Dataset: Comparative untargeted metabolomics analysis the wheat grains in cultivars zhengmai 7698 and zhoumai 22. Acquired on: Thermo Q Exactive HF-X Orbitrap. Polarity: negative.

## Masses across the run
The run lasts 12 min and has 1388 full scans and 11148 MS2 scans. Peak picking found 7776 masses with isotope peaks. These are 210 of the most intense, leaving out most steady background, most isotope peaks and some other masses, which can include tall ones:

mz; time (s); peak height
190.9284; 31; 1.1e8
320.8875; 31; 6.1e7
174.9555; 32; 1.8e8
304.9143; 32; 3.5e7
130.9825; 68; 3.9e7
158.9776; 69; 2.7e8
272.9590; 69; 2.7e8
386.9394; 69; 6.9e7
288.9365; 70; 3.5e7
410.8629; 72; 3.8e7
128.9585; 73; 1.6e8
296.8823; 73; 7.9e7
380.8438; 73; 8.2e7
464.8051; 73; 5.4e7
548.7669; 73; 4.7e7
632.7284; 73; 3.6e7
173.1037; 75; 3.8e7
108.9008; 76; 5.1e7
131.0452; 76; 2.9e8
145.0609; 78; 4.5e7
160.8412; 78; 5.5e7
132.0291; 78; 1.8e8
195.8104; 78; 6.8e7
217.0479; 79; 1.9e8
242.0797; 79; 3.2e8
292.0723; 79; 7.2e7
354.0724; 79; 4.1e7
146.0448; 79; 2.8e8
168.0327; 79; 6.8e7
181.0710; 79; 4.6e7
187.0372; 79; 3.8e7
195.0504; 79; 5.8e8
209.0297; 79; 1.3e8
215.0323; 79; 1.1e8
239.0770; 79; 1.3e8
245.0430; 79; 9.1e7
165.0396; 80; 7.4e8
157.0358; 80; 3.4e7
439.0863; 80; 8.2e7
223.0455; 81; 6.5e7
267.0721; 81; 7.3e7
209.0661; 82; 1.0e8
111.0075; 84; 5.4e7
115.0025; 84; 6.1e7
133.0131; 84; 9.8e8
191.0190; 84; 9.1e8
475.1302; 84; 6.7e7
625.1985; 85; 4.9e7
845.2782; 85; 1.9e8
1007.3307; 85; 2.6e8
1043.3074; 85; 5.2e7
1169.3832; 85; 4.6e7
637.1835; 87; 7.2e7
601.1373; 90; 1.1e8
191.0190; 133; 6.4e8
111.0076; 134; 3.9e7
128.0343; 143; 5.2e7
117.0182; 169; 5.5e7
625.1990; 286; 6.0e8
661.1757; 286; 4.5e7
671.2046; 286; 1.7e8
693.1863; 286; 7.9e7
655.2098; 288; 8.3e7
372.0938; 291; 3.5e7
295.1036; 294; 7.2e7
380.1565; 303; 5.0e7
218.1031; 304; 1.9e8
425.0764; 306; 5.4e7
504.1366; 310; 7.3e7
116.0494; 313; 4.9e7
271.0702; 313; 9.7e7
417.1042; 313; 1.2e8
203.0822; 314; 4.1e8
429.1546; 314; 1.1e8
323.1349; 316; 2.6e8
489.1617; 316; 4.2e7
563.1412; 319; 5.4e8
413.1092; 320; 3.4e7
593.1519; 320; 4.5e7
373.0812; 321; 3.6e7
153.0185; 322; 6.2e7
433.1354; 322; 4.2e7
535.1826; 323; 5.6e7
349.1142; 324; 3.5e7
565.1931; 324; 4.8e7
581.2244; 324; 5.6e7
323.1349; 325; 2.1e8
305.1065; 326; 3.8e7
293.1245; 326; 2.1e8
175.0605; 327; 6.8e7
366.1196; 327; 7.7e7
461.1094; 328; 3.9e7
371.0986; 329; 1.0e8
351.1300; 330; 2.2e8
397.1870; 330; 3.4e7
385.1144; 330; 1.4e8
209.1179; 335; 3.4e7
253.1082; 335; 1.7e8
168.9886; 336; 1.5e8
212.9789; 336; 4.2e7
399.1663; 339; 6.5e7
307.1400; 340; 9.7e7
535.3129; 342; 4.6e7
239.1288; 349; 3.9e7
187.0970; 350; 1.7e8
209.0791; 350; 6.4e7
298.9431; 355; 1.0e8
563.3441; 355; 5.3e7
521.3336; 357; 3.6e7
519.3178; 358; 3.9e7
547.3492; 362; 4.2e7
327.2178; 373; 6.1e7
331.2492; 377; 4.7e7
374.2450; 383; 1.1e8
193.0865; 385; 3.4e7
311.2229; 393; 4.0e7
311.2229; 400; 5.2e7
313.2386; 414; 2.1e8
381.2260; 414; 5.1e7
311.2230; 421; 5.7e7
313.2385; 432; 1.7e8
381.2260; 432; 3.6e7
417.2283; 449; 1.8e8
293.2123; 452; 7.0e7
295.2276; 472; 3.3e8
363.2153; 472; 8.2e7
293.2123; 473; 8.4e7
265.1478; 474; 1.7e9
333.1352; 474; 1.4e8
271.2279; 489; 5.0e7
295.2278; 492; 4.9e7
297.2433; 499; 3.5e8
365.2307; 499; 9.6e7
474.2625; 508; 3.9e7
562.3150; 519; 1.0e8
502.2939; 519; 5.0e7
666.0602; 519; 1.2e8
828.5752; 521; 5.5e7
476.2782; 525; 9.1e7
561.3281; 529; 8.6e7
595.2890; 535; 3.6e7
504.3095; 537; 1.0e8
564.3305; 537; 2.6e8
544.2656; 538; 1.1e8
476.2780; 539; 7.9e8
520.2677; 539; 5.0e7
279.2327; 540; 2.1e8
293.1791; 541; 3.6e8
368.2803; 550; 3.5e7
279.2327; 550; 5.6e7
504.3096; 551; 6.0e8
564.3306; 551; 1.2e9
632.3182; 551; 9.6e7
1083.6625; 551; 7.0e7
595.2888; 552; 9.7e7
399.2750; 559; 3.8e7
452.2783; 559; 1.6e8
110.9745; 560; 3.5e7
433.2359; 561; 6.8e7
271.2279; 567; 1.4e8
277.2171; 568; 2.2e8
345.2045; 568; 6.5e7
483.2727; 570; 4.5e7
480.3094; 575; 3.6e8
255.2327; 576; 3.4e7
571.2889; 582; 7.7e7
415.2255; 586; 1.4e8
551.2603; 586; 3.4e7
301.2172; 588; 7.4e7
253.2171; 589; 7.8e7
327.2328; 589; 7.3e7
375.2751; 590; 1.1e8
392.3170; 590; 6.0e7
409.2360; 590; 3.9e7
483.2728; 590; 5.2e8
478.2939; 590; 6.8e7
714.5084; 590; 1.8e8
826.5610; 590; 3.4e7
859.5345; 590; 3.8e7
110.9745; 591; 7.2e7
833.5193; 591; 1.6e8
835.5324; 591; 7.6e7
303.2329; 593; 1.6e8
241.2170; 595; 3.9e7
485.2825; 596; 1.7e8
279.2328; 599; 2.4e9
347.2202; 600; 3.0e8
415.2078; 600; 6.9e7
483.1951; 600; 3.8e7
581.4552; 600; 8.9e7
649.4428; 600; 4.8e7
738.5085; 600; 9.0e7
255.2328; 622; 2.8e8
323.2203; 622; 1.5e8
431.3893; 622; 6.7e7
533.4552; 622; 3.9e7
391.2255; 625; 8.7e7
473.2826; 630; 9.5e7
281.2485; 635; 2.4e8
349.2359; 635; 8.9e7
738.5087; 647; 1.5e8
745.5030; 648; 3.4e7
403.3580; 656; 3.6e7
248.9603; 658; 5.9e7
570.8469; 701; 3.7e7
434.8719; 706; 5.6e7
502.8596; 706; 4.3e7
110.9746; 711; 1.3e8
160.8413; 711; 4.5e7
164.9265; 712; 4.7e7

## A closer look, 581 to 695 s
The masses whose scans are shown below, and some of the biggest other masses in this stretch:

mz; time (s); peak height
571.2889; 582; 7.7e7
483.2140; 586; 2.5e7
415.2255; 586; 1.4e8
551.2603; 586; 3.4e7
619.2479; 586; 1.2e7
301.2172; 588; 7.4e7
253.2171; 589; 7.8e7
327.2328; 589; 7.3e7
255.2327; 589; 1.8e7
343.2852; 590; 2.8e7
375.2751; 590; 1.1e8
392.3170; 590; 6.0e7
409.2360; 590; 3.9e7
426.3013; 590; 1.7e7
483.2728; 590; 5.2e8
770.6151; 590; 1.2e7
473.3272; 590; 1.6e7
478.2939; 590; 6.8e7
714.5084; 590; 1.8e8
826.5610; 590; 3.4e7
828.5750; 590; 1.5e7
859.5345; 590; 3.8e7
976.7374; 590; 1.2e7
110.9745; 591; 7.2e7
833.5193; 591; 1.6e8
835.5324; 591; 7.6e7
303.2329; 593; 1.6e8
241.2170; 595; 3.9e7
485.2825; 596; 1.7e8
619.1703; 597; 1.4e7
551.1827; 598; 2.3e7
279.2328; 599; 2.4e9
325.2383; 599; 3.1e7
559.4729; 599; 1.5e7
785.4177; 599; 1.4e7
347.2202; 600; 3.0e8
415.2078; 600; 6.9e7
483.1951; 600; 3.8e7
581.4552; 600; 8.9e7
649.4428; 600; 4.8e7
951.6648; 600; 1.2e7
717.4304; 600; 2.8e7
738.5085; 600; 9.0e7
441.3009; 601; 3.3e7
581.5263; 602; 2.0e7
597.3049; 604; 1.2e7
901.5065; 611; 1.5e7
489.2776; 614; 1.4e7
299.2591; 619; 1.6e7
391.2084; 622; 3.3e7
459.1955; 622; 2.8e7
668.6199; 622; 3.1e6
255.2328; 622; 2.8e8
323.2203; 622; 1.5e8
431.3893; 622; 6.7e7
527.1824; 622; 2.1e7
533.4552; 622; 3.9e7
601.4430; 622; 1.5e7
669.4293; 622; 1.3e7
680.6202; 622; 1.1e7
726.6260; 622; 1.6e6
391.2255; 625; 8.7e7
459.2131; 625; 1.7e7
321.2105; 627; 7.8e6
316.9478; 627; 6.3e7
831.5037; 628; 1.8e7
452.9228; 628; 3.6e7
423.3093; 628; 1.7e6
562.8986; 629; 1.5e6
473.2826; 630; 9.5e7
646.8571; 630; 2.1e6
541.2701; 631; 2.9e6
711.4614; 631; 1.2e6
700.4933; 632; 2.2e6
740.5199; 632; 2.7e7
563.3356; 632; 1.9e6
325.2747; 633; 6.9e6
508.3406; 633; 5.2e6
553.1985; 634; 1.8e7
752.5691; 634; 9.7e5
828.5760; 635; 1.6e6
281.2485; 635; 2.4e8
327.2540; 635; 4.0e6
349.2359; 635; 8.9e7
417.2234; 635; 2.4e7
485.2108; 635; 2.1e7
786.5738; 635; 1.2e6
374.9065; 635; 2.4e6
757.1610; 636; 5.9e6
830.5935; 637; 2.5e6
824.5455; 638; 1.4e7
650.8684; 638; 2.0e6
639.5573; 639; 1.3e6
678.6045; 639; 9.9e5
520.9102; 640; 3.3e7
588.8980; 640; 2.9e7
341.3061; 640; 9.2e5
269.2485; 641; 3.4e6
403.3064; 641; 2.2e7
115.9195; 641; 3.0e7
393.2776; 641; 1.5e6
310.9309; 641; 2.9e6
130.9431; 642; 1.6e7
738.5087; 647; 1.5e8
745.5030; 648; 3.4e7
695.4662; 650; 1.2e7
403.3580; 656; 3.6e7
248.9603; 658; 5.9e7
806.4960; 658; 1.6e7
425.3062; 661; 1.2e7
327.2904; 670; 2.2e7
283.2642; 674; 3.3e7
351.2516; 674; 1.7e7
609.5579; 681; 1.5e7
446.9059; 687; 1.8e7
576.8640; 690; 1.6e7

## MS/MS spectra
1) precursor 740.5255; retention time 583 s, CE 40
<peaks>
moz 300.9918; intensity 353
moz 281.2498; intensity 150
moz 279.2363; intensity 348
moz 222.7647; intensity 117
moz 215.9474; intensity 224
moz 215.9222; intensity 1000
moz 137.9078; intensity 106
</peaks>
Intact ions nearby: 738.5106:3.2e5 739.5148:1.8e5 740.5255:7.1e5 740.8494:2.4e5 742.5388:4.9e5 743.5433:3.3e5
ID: Tentative composition C41H75NO8P-. A better scan would help confirm this. Some main peaks are unassigned, so the spectrum may be mixed.

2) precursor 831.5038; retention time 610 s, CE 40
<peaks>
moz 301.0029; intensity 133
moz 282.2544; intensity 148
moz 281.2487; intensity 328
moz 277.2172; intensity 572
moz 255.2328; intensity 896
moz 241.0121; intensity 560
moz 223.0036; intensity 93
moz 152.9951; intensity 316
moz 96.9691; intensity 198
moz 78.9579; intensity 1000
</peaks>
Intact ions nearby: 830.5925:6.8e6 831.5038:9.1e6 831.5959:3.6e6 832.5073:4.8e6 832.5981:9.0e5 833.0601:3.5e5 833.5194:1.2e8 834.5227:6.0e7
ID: Likely formula C43H77O13P ([M-H]-, ion C43H76O13P-). A better scan would help confirm this. (p = 0.89).
Peak formulas, by exact mass:
78.9579: O3P-
96.9691: H2O4P-
152.9951: C3H6O5P-

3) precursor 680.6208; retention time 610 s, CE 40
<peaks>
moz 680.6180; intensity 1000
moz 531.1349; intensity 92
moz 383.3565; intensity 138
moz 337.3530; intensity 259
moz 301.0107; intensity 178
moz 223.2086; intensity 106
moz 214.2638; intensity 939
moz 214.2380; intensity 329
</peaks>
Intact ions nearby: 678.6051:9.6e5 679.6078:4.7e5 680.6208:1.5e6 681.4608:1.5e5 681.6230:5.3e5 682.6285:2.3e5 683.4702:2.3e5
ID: Tentative composition C42H82NO5-. Some main peaks are unassigned, so the spectrum may be mixed.

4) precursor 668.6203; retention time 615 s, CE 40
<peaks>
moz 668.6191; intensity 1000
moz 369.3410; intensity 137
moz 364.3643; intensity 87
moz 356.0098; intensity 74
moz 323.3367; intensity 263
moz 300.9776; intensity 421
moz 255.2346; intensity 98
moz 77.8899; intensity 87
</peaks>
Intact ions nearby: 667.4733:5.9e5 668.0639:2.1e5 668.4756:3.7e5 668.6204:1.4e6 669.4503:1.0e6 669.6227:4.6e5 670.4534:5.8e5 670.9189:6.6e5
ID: Tentative composition C41H82NO5-.

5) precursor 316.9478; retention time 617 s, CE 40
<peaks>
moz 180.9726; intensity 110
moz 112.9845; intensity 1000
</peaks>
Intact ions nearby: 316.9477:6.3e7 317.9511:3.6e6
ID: Reads as salt cluster ion (C5HO6F6Na2-). (p = 0.95)

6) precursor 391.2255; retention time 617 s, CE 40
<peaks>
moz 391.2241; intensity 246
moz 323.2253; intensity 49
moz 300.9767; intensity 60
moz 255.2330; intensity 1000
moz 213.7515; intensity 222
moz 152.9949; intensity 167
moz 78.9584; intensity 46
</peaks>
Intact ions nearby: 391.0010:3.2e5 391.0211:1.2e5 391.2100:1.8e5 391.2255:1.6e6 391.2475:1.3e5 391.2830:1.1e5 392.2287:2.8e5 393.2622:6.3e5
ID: The ion is C19H36O6P-. This ion alone may not settle the call.

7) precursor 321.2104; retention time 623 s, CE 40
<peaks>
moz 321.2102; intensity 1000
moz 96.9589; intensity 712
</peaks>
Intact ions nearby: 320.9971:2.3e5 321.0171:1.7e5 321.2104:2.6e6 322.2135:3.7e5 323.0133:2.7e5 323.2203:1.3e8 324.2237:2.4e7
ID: Likely formula C16H34O4S ([M-H]-, ion C16H33O4S-). (p = 0.94).
Peak formulas, by exact mass:
96.9589: HO4S-
321.2102: C16H33O4S- (precursor)

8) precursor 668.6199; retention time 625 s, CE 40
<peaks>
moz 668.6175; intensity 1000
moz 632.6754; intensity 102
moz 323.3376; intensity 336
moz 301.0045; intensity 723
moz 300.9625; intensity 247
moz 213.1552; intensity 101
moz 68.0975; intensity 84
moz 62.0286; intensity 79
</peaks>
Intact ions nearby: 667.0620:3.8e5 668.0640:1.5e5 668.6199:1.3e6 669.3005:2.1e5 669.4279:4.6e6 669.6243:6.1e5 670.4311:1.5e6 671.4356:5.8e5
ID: Tentative composition C41H82NO5-. A better scan would help confirm this.

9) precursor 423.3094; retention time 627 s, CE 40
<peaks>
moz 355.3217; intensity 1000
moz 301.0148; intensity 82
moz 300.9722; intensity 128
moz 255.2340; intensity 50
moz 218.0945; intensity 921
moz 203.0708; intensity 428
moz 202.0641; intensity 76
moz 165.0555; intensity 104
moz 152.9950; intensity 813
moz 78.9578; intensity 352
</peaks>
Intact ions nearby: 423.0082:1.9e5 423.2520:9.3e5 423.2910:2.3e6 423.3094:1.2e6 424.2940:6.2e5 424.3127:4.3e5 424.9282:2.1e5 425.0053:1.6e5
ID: Tentative composition C23H44NaO5-. This ion alone may not settle the call. The spectrum may be mixed.

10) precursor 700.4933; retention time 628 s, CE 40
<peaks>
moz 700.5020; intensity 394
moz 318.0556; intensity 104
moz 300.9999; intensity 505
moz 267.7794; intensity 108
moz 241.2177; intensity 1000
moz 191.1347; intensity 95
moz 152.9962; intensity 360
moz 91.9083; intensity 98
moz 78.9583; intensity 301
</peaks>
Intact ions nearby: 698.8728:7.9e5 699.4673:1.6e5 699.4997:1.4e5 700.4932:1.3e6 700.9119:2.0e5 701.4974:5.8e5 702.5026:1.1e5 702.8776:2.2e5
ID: Tentative composition C38H71NO8P-. A better scan would help confirm this.

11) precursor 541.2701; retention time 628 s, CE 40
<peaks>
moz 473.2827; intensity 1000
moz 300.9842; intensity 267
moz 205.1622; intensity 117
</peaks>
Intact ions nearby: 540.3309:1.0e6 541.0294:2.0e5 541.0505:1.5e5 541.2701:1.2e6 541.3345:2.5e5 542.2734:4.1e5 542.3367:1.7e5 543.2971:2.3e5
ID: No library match. Candidate ion formulas, none certain: C23H46N2O8PS- 0.09.

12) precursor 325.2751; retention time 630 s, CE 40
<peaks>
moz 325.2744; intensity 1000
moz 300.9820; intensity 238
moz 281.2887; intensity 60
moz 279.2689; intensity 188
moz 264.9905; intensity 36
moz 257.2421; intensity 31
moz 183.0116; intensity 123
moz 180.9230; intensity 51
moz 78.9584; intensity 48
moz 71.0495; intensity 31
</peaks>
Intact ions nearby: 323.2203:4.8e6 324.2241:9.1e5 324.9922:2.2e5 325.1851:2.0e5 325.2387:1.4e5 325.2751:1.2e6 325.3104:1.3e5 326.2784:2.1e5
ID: The ion is C20H37O3-.

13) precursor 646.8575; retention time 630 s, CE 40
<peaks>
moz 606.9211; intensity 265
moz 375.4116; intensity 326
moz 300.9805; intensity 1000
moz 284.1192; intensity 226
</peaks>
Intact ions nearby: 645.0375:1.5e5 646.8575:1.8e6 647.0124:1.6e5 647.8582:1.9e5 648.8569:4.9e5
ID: Reads as inorganic or metal-containing ion. A better scan would help confirm this. (p = 0.78)

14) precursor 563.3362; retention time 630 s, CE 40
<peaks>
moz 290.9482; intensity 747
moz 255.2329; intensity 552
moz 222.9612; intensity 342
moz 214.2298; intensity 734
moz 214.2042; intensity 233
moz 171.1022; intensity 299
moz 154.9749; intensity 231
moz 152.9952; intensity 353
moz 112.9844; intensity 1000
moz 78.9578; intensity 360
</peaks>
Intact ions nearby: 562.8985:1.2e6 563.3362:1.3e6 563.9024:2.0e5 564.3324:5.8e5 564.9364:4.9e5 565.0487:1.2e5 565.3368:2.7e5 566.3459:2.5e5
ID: The ion is C28H52O9P-. The spectrum may be mixed.

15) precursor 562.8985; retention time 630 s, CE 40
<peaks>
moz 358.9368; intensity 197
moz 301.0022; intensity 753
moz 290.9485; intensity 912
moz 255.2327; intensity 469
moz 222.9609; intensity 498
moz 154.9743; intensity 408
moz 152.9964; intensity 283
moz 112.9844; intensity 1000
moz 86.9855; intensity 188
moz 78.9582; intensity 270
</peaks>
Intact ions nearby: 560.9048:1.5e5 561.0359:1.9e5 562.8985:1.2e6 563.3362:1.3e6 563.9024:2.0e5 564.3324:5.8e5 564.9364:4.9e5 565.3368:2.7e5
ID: Reads as inorganic or metal-containing ion. (p = 0.80) The spectrum may be mixed.

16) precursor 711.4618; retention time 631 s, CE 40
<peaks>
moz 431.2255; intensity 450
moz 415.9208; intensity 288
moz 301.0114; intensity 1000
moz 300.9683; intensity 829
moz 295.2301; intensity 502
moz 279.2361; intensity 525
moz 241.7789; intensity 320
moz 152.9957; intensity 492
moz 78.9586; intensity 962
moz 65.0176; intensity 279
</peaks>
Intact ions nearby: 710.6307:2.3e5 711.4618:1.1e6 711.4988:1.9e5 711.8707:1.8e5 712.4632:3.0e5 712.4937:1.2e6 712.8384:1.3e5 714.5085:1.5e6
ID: Tentative composition C39H68O9P-. A better scan would help confirm this.

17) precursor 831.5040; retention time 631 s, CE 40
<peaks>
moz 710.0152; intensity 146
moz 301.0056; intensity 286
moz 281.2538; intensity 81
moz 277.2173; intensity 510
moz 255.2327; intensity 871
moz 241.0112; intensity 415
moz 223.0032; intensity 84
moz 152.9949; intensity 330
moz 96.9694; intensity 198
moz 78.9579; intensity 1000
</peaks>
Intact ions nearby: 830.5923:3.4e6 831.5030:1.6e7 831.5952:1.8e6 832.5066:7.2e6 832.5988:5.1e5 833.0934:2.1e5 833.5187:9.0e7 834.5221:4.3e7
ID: phosphatidylinositol; PI 16:0_18:3; C43H77O13P; [M-H]-.
Peak formulas, by exact mass:
78.9579: O3P-
96.9694: H2O4P-
152.9949: C3H6O5P-
241.0112: C6H10O8P-

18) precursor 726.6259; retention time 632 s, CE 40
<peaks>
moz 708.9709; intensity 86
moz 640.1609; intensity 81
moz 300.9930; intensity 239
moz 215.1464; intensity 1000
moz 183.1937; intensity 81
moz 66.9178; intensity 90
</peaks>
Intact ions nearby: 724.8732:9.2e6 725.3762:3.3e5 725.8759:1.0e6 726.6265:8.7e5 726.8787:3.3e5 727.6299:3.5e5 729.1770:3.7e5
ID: Tentative composition C43H84NO7-. This ion alone may not settle the call. Some main peaks are unassigned, so the spectrum may be mixed.

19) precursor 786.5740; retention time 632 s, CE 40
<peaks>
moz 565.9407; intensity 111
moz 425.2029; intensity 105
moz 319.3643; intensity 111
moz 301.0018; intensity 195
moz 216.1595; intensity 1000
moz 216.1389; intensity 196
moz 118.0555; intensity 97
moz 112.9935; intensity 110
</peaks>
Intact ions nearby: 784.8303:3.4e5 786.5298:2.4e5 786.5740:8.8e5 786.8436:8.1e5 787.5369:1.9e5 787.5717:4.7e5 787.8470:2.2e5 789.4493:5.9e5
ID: Tentative composition C43H80NO11-. (p = 0.63) The spectrum may be mixed.
Peak formulas, by exact mass:
216.1389: C14H18NO-
216.1595: C11H22NO3-
425.2029: C21H31NO8-•

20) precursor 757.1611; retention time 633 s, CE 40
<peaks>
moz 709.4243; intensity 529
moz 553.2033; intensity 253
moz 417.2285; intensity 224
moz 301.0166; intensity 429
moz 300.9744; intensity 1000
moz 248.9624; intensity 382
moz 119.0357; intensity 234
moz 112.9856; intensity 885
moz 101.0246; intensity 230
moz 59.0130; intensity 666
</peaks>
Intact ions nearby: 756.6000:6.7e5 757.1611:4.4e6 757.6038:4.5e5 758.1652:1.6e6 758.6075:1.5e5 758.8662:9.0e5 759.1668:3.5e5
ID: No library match. No confident formula.

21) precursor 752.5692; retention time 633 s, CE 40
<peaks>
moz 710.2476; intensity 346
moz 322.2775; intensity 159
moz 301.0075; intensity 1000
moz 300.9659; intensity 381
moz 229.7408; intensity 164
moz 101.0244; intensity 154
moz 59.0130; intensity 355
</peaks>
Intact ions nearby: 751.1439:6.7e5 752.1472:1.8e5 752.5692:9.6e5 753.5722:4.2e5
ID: Tentative composition C43H78NO9-. A better scan would help confirm this. Some main peaks are unassigned, so the spectrum may be mixed.

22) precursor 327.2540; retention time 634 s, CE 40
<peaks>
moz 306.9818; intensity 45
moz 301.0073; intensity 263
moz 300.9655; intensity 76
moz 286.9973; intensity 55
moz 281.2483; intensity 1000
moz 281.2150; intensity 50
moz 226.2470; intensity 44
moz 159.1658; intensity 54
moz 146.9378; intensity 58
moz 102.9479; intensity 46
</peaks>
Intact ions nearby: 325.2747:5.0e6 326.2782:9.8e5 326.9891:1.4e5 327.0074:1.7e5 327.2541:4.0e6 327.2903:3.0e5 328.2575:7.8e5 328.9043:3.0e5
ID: Tentative composition C19H35O4-. A better scan would help confirm this.

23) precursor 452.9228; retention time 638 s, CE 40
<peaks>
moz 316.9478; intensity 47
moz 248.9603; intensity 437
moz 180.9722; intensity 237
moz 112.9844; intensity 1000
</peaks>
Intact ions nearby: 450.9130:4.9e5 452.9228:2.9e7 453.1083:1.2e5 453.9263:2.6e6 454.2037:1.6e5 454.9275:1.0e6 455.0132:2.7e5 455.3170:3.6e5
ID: Reads as inorganic or metal-containing ion. (p = 0.80)

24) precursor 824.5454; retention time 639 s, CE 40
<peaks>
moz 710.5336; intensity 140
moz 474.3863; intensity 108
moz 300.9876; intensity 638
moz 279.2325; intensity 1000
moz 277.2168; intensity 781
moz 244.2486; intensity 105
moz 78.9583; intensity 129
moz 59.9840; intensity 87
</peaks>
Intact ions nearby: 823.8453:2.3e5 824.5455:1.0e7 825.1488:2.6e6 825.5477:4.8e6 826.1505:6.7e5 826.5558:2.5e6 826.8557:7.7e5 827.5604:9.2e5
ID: The ion is C45H79NO10P-.

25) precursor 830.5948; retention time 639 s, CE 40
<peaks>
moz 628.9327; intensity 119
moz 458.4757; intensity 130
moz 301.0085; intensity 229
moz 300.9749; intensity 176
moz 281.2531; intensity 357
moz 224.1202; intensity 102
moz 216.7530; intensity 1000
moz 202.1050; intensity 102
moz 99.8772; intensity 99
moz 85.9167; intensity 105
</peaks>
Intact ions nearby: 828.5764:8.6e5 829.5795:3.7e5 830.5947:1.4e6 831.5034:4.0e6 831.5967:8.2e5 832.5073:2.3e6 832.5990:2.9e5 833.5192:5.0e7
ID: Tentative composition C45H85NO10P-. A better scan would help confirm this. Some main peaks are unassigned, so the spectrum may be mixed.

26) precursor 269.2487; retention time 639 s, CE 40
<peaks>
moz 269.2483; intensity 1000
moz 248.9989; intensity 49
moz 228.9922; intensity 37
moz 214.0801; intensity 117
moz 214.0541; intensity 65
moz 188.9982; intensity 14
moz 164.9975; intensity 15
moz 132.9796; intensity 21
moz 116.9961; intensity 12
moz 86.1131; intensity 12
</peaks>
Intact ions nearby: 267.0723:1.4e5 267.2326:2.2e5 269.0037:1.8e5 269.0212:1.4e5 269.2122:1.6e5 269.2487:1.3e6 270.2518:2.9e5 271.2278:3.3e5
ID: Tentative composition C17H33O2-.

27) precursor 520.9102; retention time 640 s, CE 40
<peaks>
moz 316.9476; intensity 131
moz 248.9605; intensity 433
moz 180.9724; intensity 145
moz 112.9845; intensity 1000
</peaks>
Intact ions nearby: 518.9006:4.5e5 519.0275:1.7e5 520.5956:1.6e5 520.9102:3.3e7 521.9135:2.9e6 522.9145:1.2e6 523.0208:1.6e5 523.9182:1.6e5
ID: Reads as inorganic or metal-containing ion. (p = 0.80)

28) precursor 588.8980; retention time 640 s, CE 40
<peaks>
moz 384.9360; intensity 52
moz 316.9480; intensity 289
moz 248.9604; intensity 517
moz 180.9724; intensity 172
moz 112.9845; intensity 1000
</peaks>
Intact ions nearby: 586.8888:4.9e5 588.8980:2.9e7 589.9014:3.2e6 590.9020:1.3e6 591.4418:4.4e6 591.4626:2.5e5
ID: Reads as inorganic or metal-containing ion. (p = 0.80)

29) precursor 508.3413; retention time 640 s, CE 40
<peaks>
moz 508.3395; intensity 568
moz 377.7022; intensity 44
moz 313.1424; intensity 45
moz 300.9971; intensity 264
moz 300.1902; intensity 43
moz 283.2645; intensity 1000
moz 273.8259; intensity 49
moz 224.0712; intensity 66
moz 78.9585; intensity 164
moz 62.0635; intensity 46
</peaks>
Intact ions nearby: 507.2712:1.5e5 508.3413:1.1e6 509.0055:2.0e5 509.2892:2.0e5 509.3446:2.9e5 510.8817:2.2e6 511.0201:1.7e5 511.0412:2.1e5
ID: Tentative composition C25H51NO7P-. This ion alone may not settle the call.

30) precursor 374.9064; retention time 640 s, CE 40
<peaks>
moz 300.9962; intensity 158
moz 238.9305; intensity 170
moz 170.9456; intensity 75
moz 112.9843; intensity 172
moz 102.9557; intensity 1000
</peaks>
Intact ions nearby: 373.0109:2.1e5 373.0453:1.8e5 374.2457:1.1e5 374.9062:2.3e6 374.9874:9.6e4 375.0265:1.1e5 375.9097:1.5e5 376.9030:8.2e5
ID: Reads as salt cluster ion (C5H5O10ClNa5-). A better scan would help confirm this. (p = 0.95)

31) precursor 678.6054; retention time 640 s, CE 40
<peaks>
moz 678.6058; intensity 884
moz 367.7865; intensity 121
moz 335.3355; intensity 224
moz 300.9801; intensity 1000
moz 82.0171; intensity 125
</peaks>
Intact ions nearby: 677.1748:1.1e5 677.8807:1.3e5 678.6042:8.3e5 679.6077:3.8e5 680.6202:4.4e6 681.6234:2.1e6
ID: Reads as inorganic or metal-containing ion. (p = 0.65)

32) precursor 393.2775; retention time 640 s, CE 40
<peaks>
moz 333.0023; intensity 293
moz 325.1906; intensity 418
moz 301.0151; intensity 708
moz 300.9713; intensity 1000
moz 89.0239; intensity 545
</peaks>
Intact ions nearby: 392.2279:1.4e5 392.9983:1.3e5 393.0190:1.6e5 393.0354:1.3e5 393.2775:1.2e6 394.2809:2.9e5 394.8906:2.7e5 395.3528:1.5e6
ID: The ion is C25H38NaO2-. This ion alone may not settle the call. Some main peaks are unassigned, so the spectrum may be mixed.

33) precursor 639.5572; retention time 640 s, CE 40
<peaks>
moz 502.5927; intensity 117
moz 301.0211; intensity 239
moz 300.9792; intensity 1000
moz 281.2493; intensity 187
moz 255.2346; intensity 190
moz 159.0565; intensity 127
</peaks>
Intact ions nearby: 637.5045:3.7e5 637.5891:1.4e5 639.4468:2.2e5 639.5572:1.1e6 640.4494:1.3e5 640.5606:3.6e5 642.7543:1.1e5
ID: Tentative composition C39H75O6-. A better scan would help confirm this. Some main peaks are unassigned, so the spectrum may be mixed.

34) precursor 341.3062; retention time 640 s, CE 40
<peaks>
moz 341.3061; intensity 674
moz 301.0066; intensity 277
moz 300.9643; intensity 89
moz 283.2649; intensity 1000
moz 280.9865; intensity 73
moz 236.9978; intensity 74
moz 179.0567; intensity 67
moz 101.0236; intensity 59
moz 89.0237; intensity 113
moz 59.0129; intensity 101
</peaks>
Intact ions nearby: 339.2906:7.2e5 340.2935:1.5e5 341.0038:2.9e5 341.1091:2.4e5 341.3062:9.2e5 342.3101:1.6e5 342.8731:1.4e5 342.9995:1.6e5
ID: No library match. No confident formula.

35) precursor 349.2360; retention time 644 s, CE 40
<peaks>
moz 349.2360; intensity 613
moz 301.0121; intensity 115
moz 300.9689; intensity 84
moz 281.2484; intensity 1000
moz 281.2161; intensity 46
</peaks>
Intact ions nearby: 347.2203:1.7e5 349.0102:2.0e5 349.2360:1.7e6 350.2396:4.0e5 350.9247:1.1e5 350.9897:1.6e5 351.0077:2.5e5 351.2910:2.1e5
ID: Tentative composition C21H33O4-.

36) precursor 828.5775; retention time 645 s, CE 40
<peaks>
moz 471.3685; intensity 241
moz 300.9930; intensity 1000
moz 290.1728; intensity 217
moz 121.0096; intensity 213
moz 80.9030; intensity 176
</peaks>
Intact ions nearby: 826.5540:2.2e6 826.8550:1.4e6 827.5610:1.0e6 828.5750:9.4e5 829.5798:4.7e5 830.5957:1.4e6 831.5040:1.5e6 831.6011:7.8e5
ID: Tentative composition C45H83NO10P-. A better scan would help confirm this.

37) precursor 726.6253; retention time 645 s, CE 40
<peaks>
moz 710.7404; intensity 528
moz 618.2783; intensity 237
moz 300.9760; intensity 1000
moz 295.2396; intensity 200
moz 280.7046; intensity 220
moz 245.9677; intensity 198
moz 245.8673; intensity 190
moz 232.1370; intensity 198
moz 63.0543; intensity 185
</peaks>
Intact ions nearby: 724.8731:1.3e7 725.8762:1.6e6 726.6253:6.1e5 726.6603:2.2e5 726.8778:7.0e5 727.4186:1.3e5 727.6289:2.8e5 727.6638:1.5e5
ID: Tentative composition C43H84NO7-. This ion alone may not settle the call. Some main peaks are unassigned, so the spectrum may be mixed. The spectrum may be mixed.

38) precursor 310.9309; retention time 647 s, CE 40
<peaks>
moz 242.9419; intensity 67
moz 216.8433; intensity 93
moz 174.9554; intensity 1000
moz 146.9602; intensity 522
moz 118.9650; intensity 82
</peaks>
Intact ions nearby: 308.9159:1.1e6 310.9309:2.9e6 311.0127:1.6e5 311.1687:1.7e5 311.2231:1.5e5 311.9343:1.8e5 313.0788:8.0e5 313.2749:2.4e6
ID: Reads as inorganic or metal-containing ion. (p = 0.80)

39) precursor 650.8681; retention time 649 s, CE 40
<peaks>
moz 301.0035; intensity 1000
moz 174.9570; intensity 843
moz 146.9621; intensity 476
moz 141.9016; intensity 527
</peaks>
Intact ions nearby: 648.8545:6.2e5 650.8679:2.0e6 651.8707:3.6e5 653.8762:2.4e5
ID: Reads as inorganic or metal-containing ion. (p = 0.65)

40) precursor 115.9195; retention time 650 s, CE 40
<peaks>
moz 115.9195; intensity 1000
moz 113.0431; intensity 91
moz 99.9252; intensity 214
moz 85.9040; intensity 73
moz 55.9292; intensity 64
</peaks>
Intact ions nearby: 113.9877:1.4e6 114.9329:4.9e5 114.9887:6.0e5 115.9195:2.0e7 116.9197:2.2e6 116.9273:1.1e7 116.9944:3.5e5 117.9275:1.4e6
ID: Reads as inorganic or metal-containing ion. (p = 0.65)

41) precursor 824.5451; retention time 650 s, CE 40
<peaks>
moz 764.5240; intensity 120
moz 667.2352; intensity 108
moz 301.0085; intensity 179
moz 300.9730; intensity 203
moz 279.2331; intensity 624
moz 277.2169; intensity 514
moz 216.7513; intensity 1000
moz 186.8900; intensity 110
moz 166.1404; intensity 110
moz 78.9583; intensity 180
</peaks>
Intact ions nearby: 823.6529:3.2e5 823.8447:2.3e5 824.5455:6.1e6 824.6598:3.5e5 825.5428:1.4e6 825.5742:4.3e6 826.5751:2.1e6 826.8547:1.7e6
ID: The ion is C45H79NO10P-.

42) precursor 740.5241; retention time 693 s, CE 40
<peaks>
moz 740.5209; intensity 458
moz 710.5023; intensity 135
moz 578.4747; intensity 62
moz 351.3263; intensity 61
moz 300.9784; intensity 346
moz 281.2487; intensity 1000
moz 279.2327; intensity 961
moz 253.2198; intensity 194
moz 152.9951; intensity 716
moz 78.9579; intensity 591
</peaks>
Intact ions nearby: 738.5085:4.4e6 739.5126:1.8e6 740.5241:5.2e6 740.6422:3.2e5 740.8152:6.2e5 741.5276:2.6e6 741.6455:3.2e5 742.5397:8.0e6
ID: The ion is C41H75NO8P-.

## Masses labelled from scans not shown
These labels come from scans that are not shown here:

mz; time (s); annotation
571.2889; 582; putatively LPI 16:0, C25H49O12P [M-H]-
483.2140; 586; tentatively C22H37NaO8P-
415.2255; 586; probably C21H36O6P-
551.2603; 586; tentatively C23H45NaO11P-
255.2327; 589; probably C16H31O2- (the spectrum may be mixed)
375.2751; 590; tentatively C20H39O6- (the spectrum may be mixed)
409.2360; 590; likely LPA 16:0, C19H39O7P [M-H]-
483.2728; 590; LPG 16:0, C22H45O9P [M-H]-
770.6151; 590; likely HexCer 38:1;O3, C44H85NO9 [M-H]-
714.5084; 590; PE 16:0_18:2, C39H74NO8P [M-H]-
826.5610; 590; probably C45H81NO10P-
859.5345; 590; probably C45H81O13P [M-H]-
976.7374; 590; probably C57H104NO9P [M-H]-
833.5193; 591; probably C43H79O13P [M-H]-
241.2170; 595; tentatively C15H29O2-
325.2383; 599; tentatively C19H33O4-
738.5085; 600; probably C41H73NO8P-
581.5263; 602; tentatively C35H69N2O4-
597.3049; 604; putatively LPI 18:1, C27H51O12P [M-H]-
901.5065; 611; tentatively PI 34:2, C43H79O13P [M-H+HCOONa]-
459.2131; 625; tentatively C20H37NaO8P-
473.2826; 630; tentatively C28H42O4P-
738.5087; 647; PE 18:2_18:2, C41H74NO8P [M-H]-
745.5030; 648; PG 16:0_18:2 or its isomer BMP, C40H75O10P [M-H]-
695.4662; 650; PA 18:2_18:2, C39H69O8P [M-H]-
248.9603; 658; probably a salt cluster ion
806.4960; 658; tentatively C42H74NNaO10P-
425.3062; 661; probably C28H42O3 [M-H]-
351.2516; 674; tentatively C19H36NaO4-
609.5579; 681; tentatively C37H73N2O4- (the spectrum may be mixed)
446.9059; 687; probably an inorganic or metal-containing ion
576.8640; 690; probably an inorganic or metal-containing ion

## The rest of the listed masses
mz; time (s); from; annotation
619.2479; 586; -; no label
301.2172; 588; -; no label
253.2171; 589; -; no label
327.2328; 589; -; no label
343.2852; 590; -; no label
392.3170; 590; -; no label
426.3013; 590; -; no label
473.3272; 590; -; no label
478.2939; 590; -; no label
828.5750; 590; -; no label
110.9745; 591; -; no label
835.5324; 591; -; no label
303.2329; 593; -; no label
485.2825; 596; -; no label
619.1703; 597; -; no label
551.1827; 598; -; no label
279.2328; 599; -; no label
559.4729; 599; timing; probably [2M-H]- of the molecule that gives 325.2383 (tentatively C18H32O2)
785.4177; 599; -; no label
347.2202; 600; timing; probably [M-H+HCOONa]- of the molecule that gives 325.2383 (tentatively C18H32O2)
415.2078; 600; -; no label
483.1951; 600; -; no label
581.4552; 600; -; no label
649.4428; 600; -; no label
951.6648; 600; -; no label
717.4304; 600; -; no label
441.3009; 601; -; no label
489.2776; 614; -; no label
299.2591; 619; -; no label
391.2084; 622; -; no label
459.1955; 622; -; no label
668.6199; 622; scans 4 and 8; tentatively C41H82NO5-
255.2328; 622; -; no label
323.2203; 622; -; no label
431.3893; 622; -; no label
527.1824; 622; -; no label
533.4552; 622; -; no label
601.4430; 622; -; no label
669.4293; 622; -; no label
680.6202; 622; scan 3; tentatively C42H82NO5- (the spectrum may be mixed)
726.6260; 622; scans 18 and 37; tentatively C43H84NO7- (the spectrum may be mixed)
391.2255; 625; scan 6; probably C19H36O6P-
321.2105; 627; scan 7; probably C16H34O4S [M-H]-
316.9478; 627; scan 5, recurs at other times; probably a salt cluster ion (perhaps background, or a peak's tail)
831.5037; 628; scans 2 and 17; PI 16:0_18:3, C43H77O13P [M-H]-
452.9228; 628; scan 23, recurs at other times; probably an inorganic or metal-containing ion (perhaps background, or a peak's tail)
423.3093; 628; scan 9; tentatively C23H44NaO5- (the spectrum may be mixed)
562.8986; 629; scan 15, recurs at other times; probably an inorganic or metal-containing ion (perhaps background, or a peak's tail)
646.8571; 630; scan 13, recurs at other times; probably an inorganic or metal-containing ion (perhaps background, or a peak's tail)
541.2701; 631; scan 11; no label
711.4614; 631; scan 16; tentatively C39H68O9P-
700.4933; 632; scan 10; tentatively C38H71NO8P-
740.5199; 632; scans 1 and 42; tentatively C41H75NO8P- (the spectrum may be mixed)
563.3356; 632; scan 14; probably C28H52O9P- (the spectrum may be mixed)
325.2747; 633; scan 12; probably C20H37O3-
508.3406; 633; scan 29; tentatively C25H51NO7P-
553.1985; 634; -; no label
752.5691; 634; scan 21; tentatively C43H78NO9- (the spectrum may be mixed)
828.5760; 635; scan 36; tentatively C45H83NO10P-
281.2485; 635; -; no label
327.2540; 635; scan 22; tentatively C19H35O4-
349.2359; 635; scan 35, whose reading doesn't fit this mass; no label
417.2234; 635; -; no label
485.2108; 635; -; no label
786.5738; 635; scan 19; tentatively C43H80NO11- (the spectrum may be mixed)
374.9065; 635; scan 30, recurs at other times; probably a salt cluster ion (perhaps background, or a peak's tail)
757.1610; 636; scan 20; no label
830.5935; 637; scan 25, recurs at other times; tentatively C45H85NO10P- (the spectrum may be mixed) (perhaps background, or a peak's tail)
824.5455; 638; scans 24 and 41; probably C45H79NO10P-
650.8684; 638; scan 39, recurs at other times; probably an inorganic or metal-containing ion (perhaps background, or a peak's tail)
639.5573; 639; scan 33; tentatively C39H75O6- (the spectrum may be mixed)
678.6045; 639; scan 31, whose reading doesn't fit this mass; no label
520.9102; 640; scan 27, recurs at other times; probably an inorganic or metal-containing ion (perhaps background, or a peak's tail)
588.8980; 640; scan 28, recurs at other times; probably an inorganic or metal-containing ion (perhaps background, or a peak's tail)
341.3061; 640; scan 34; no label
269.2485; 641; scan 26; tentatively C17H33O2-
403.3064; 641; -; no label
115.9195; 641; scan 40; probably an inorganic or metal-containing ion
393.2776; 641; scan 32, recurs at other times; probably C25H38NaO2- (the spectrum may be mixed) (perhaps background, or a peak's tail)
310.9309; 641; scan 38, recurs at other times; probably an inorganic or metal-containing ion (perhaps background, or a peak's tail)
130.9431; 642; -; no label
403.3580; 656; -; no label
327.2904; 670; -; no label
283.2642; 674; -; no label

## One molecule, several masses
- At 599 s, 3 masses probably come from one molecule, C18H32O2: 325.2383 [M+HCOO]-, 347.2202 [M-H+HCOONa]- and 559.4729 [2M-H]-.